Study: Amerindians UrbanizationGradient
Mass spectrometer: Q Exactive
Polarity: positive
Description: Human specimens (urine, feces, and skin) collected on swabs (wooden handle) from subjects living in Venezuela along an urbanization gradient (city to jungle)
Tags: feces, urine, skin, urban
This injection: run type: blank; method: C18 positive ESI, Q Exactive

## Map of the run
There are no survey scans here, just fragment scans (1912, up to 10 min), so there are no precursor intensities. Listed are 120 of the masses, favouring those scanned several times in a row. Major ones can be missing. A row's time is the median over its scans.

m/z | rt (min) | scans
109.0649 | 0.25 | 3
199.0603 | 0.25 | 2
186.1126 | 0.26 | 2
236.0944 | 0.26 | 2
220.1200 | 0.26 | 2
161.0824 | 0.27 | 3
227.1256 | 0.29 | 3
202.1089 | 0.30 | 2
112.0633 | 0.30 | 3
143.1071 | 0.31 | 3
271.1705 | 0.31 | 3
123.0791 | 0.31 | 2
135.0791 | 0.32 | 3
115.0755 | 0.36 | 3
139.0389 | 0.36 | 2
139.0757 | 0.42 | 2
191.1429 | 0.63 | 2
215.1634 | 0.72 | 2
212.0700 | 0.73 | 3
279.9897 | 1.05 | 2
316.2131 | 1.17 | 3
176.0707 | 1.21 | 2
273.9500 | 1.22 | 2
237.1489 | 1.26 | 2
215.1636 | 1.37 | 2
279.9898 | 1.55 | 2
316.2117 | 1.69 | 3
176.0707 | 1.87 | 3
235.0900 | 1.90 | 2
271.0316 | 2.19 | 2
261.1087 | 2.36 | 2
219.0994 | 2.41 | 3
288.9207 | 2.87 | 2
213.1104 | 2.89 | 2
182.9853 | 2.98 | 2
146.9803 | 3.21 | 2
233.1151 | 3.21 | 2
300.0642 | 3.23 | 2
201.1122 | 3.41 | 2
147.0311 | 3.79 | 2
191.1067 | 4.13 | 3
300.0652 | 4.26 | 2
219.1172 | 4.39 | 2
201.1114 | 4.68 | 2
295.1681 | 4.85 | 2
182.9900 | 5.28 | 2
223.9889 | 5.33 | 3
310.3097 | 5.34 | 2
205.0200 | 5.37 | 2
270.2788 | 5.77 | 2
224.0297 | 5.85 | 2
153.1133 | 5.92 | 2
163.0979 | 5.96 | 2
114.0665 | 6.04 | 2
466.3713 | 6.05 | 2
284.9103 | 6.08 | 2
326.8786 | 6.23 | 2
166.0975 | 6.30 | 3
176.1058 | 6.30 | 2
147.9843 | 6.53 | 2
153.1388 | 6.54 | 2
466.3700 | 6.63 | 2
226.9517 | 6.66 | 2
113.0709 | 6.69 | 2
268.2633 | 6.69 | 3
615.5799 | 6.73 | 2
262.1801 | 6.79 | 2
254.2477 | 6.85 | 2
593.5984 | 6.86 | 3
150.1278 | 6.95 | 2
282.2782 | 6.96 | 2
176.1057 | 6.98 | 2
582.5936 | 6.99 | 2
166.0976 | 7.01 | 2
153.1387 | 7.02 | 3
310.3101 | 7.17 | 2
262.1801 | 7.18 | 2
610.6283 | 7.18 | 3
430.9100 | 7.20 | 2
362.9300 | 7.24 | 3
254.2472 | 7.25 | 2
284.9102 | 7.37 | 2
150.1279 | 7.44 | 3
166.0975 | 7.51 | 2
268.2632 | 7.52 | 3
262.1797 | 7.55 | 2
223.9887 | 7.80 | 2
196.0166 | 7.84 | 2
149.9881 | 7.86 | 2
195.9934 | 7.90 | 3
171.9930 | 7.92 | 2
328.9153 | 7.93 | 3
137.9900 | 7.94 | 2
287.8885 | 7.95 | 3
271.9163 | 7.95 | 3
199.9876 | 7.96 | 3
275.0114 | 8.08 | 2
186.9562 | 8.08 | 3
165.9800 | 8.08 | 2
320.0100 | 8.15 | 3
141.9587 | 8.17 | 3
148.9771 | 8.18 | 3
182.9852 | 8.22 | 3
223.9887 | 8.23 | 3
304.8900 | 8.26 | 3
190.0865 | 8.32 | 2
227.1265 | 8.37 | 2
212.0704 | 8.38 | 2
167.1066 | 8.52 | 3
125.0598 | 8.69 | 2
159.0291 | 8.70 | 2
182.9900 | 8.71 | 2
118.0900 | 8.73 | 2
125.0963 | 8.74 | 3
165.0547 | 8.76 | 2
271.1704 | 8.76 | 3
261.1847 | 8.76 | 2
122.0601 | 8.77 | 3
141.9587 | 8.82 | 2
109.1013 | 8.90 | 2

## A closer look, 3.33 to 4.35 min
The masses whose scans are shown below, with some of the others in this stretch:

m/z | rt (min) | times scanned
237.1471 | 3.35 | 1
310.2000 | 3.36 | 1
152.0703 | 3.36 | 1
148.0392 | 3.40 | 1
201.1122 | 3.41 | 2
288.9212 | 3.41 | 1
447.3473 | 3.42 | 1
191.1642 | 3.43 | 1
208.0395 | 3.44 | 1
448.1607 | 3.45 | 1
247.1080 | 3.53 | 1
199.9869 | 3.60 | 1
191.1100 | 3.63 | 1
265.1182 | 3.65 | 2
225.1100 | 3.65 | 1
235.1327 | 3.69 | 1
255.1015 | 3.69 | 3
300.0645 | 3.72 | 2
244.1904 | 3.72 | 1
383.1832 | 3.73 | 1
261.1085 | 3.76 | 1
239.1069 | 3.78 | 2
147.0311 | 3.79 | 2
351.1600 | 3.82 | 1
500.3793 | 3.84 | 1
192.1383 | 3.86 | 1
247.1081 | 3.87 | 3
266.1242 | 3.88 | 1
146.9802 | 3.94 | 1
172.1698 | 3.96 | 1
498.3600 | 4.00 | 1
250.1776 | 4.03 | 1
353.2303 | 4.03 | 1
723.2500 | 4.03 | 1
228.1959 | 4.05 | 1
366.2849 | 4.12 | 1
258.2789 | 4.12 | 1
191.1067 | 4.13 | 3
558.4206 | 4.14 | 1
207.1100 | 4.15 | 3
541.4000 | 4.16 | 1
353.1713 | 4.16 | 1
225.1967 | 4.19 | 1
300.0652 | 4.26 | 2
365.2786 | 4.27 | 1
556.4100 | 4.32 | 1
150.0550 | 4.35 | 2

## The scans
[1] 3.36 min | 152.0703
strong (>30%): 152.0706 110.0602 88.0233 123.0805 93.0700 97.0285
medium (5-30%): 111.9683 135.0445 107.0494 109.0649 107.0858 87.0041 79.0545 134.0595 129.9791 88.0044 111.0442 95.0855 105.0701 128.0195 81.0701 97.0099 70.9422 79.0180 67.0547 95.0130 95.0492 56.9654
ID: Ion formula C8H10NO2+; adduct and structure open.
Possible structures for C8H9NO2 [M+H]+ (probability):
- 1,2,3,6-Tetrahydrophthalimide, O=C1NC(=O)C2CC=CCC12 0.08
- Acetaminophen, CC(=O)Nc1ccc(O)cc1 0.03
- other 0.89
Peaks:
- m/z 152.0706 C8H10NO2+ (precursor)
- m/z 135.0445 C8H7O2+ (NH3 lost)
- m/z 134.0595 C8H8NO+ (H2O lost)
- m/z 111.0442 C6H7O2+ (C2H3N lost)
- m/z 110.0602 C6H8NO+ (C2H2O lost)
- m/z 109.0649 C7H9O+ (HNCO lost)
- m/z 107.0494 C7H7O+ (CH3NO lost)
- m/z 97.0285 C5H5O2+ (C3H5N lost)
- m/z 95.0492 C6H7O+ (C2H3NO lost)
- m/z 95.0130 C5H3O2+ (C3H7N lost)
- m/z 93.0700 C7H9+ (CHNO2 lost)
- m/z 81.0701 C6H9+ (C2HNO2 lost)
- m/z 79.0545 C6H7+ (C2H3NO2 lost)
- m/z 79.0180 C5H3O+ (C3H7NO lost)
- m/z 67.0547 C5H7+ (C3H3NO2 lost)

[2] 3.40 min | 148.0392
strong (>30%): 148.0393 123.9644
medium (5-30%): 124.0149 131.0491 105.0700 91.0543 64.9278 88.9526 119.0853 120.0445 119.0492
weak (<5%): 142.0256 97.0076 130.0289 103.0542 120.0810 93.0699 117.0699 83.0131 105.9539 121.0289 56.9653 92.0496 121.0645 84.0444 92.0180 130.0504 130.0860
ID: Ion formula probably C8H6NO2+. This spectrum alone may not be enough to confirm it.

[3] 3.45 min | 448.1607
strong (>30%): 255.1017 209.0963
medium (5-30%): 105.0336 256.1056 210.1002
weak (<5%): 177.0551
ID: [M+NH4]+ of C22H22O9; probably Ketoprofen glucuronide, CC(C(=O)OC1OC(C(=O)O)C(O)C(O)C1O)c1cccc(C(=O)c2ccccc2)c1 or a near isomer. Likely class: Benzene and substituted derivatives.
Peaks:
- m/z 255.1017 C16H15O3+
- m/z 209.0963 C15H13O+
- m/z 105.0336 C7H5O+

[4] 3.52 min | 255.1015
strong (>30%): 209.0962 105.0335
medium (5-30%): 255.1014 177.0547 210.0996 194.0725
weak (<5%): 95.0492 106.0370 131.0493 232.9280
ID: Ketoprofen, C16H14O3, [M+H]+, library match (level 2). SMILES CC(C(=O)O)c1cccc(C(=O)c2ccccc2)c1 A positional isomer or stereoisomer could give the same spectrum. Class: Benzene and substituted derivatives.
Peaks:
- m/z 255.1014 C16H15O3+ (precursor)
- m/z 209.0962 C15H13O+ (CH2O2 lost)
- m/z 177.0547 C10H9O3+ (C6H6 lost)
- m/z 131.0493 C9H7O+
- m/z 105.0335 C7H5O+ benzoyl

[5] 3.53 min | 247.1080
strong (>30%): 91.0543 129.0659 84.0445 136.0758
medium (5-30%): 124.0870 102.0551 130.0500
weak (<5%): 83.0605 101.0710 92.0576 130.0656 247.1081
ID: [M+H]+, C13H14N2O3, O=C1CCC(NC(=O)Cc2ccccc2)C(=O)N1, Antineoplaston A10 [level 2]. (Organic acids and derivatives > Carboxylic acids and derivatives).
Peaks:
- m/z 247.1081 C13H15N2O3+ (precursor)
- m/z 136.0758 C8H10NO+
- m/z 129.0659 C5H9N2O2+
- m/z 101.0710 C4H9N2O+
- m/z 91.0543 C7H7+ benzyl/tropylium
- m/z 84.0445 C4H6NO+
- m/z 83.0605 C4H7N2+

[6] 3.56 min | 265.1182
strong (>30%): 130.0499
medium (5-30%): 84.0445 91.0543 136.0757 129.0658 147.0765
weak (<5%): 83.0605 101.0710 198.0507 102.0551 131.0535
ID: Level 2: Phenylacetylglutamine | C13H16N2O4 | [M+H]+ | NC(=O)CCC(NC(=O)Cc1ccccc1)C(=O)O. Compound class: Carboxylic acids and derivatives.
Peaks:
- m/z 147.0765 C5H11N2O3+
- m/z 136.0757 C8H10NO+
- m/z 130.0499 C5H8NO3+
- m/z 129.0658 C5H9N2O2+
- m/z 102.0551 C4H8NO2+
- m/z 101.0710 C4H9N2O+
- m/z 91.0543 C7H7+ benzyl/tropylium
- m/z 84.0445 C4H6NO+
- m/z 83.0605 C4H7N2+

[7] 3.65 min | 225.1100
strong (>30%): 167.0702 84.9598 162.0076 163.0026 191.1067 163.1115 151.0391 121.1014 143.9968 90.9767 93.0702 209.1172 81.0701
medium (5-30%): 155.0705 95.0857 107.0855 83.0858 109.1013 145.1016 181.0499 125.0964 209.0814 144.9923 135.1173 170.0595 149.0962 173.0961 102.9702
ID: Ion formula probably C10H18NaO4+. This spectrum alone may not be enough to confirm it. Much of the strong signal is not assigned to this ion.

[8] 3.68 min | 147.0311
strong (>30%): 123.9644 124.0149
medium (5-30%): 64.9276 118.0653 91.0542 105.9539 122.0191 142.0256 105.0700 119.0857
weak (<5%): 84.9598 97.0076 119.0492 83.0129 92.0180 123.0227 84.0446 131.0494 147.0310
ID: Not annotated.

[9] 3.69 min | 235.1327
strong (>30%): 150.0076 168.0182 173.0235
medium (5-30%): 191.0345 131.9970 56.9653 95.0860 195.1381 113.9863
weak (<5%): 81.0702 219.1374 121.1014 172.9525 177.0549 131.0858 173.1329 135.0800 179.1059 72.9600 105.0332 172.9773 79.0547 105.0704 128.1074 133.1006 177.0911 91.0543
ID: Ion formula C14H19O3+; adduct and structure open. A better scan would help confirm this. Much of the strong signal is not assigned to this ion.

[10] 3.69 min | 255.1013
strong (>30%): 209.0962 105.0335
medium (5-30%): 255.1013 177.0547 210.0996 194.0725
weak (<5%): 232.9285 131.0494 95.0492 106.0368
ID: [M+H]+ of Ketoprofen (C16H14O3); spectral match. CC(C(=O)O)c1cccc(C(=O)c2ccccc2)c1 A positional isomer or stereoisomer could give the same spectrum. Class: Benzenoids > Benzene and substituted derivatives.
Peaks:
- m/z 255.1013 C16H15O3+ (precursor)
- m/z 209.0962 C15H13O+ (CH2O2 lost)
- m/z 177.0547 C10H9O3+ (C6H6 lost)
- m/z 131.0494 C9H7O+
- m/z 105.0335 C7H5O+ benzoyl

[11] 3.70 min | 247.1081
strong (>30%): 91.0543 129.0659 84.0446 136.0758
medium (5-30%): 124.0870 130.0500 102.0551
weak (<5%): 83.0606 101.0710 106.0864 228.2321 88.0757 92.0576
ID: Level 2: Antineoplaston A10 | C13H14N2O3 | [M+H]+ | O=C1CCC(NC(=O)Cc2ccccc2)C(=O)N1 A positional isomer or stereoisomer could give the same spectrum. Belongs to Organic acids and derivatives > Carboxylic acids and derivatives.
Peaks:
- m/z 136.0758 C8H10NO+
- m/z 129.0659 C5H9N2O2+
- m/z 101.0710 C4H9N2O+
- m/z 91.0543 C7H7+ benzyl/tropylium
- m/z 84.0446 C4H6NO+
- m/z 83.0606 C4H7N2+

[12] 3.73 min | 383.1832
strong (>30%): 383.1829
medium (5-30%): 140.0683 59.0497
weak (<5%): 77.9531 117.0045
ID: Ion formula probably C18H32KO6+. This ion alone may not settle the call.

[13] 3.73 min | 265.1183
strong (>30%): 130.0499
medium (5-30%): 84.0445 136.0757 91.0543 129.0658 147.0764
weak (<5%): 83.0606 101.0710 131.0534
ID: Level 2: Phenylacetylglutamine | C13H16N2O4 | [M+H]+ | NC(=O)CCC(NC(=O)Cc1ccccc1)C(=O)O. (Organic acids and derivatives / Carboxylic acids and derivatives).
Peaks:
- m/z 147.0764 C5H11N2O3+
- m/z 136.0757 C8H10NO+
- m/z 130.0499 C5H8NO3+
- m/z 129.0658 C5H9N2O2+
- m/z 101.0710 C4H9N2O+
- m/z 91.0543 C7H7+ benzyl/tropylium
- m/z 84.0445 C4H6NO+
- m/z 83.0606 C4H7N2+

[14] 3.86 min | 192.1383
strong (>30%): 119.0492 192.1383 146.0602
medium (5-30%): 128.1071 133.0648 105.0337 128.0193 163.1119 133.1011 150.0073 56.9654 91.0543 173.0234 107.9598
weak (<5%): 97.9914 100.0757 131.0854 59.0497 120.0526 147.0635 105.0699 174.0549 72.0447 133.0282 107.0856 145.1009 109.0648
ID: Likely formula C12H17NO ([M+H]+, ion C12H18NO+).
Peaks:
- m/z 192.1383 C12H18NO+ (precursor)
- m/z 163.1119 C11H15O+ (CH3N lost)
- m/z 133.1011 C10H13+ (C2H5NO lost)
- m/z 133.0648 C9H9O+ (C3H9N lost)
- m/z 128.1071 C7H14NO+ (C5H4 lost)
- m/z 119.0492 C8H7O+ (C4H11N lost)
- m/z 105.0337 C7H5O+ (C5H13N lost)
- m/z 100.0757 C5H10NO+ (C7H8 lost)
- m/z 91.0543 C7H7+

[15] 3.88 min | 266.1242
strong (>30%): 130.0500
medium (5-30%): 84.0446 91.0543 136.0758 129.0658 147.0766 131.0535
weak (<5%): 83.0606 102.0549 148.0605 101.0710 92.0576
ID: Fragments with one fitting formula: 147.0766 C5H11N2O3+, 130.0500 C5H8NO3+, 129.0658 C5H9N2O2+, 84.0446 C4H6NO+. Possible markers: 84.0446 (glutamate or glutamine fragment). Tentative formulas, best first: C11H16N5O3+ 0.15.

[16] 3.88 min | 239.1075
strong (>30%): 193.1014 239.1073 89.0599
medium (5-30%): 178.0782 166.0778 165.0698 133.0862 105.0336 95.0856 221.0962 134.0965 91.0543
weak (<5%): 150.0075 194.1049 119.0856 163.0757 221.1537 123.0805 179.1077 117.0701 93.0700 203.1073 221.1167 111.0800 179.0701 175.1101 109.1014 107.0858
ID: Likely formula C16H14O2 ([M+H]+, ion C16H15O2+).
Possible structures (probability):
- Cicloprofen, CC(C(=O)O)c1ccc2c(c1)Cc1ccccc1-2 as [M+H]+ 0.13
- 2-[4-[hydroxy(phenyl)methyl]phenyl]propanoic acid, CC(C(=O)O)c1ccc(C(O)c2ccccc2)cc1 as [M+H-H2O]+ 0.05
- other 0.82
Peaks:
- m/z 239.1073 C16H15O2+ (precursor)
- m/z 221.0962 C16H13O+ (H2O lost)
- m/z 193.1014 C15H13+ (CH2O2 lost)
- m/z 178.0782 C14H10+•
- m/z 166.0778 C13H10+•
- m/z 165.0698 C13H9+ (C3H6O2 lost)
- m/z 105.0336 C7H5O+
- m/z 91.0543 C7H7+

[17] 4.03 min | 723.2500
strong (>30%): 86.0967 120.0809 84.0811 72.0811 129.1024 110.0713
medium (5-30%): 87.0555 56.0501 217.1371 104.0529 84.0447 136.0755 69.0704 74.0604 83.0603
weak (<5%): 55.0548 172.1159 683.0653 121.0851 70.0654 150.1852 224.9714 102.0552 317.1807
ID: Fragments with one fitting formula: 129.1024 C6H13N2O+, 120.0809 C8H10N+, 110.0713 C5H8N3+, 87.0555 C3H7N2O+, 86.0967 C5H12N+, 84.0811 C5H10N+, 84.0447 C4H6NO+, 83.0603 C4H7N2+, 74.0604 C3H8NO+, 72.0811 C4H10N+, 69.0704 C5H9+, 56.0501 C3H6N+. Possible markers: 120.0809 (phenylalanine immonium), 110.0713 (histidine immonium), 86.0967 (leucine or isoleucine immonium).

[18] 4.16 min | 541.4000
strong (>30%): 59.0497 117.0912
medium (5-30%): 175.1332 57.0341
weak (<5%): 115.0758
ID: Fragments with one fitting formula: 117.0912 C6H13O2+, 59.0497 C3H7O+, 57.0341 C3H5O+.

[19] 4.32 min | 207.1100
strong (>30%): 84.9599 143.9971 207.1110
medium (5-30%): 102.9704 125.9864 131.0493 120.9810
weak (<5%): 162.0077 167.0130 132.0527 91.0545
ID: Ion formula probably C9H16N2NaO2+. This ion alone may not settle the call. Much of the strong signal is not assigned to this ion.

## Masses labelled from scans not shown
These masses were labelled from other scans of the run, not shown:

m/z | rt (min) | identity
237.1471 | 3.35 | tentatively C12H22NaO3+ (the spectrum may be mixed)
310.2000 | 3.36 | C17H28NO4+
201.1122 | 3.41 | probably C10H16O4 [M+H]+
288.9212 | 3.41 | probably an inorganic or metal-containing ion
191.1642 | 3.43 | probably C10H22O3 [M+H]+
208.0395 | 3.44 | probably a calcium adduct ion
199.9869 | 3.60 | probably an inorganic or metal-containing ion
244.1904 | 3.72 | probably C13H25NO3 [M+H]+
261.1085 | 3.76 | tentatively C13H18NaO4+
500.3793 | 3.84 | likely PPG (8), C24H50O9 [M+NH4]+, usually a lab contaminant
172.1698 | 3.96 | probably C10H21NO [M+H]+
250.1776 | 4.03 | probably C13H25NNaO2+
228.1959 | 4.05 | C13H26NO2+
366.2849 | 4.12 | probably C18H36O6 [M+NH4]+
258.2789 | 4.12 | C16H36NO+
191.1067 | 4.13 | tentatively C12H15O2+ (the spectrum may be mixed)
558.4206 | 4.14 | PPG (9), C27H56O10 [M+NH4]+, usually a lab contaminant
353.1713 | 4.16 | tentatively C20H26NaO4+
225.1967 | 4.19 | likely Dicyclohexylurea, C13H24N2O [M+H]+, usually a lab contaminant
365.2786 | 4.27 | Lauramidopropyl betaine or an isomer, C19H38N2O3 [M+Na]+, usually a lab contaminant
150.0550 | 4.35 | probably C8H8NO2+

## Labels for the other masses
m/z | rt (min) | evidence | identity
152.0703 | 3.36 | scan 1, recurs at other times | C8H10NO2+ (perhaps background, or a peak's tail)
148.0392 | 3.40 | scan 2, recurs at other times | tentatively C8H6NO2+ (perhaps background, or a peak's tail)
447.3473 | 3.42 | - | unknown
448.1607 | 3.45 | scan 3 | likely Ketoprofen glucuronide or an isomer, C22H22O9 [M+NH4]+
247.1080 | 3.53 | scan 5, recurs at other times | putatively Antineoplaston A10, C13H14N2O3 [M+H]+ (perhaps background, or a peak's tail)
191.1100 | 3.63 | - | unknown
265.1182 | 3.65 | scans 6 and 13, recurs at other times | putatively Phenylacetylglutamine, C13H16N2O4 [M+H]+ (perhaps background, or a peak's tail)
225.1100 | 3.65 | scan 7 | tentatively C10H18NaO4+ (the spectrum may be mixed)
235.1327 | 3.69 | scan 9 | probably C14H19O3+ (the spectrum may be mixed)
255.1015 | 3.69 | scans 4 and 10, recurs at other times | putatively Ketoprofen, C16H14O3 [M+H]+ (perhaps background, or a peak's tail)
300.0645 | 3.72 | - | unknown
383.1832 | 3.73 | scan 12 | tentatively C18H32KO6+
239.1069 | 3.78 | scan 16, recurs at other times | probably C16H14O2 [M+H]+ (perhaps background, or a peak's tail)
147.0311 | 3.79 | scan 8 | unknown
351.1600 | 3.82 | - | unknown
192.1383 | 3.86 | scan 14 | probably C12H17NO [M+H]+
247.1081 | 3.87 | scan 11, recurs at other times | putatively Antineoplaston A10, C13H14N2O3 [M+H]+ (perhaps background, or a peak's tail)
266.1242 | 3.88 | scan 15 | unknown
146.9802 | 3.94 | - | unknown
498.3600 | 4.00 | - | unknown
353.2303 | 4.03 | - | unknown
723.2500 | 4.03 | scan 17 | unknown
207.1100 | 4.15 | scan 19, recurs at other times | tentatively C9H16N2NaO2+ (the spectrum may be mixed) (perhaps background, or a peak's tail)
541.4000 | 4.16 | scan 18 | unknown
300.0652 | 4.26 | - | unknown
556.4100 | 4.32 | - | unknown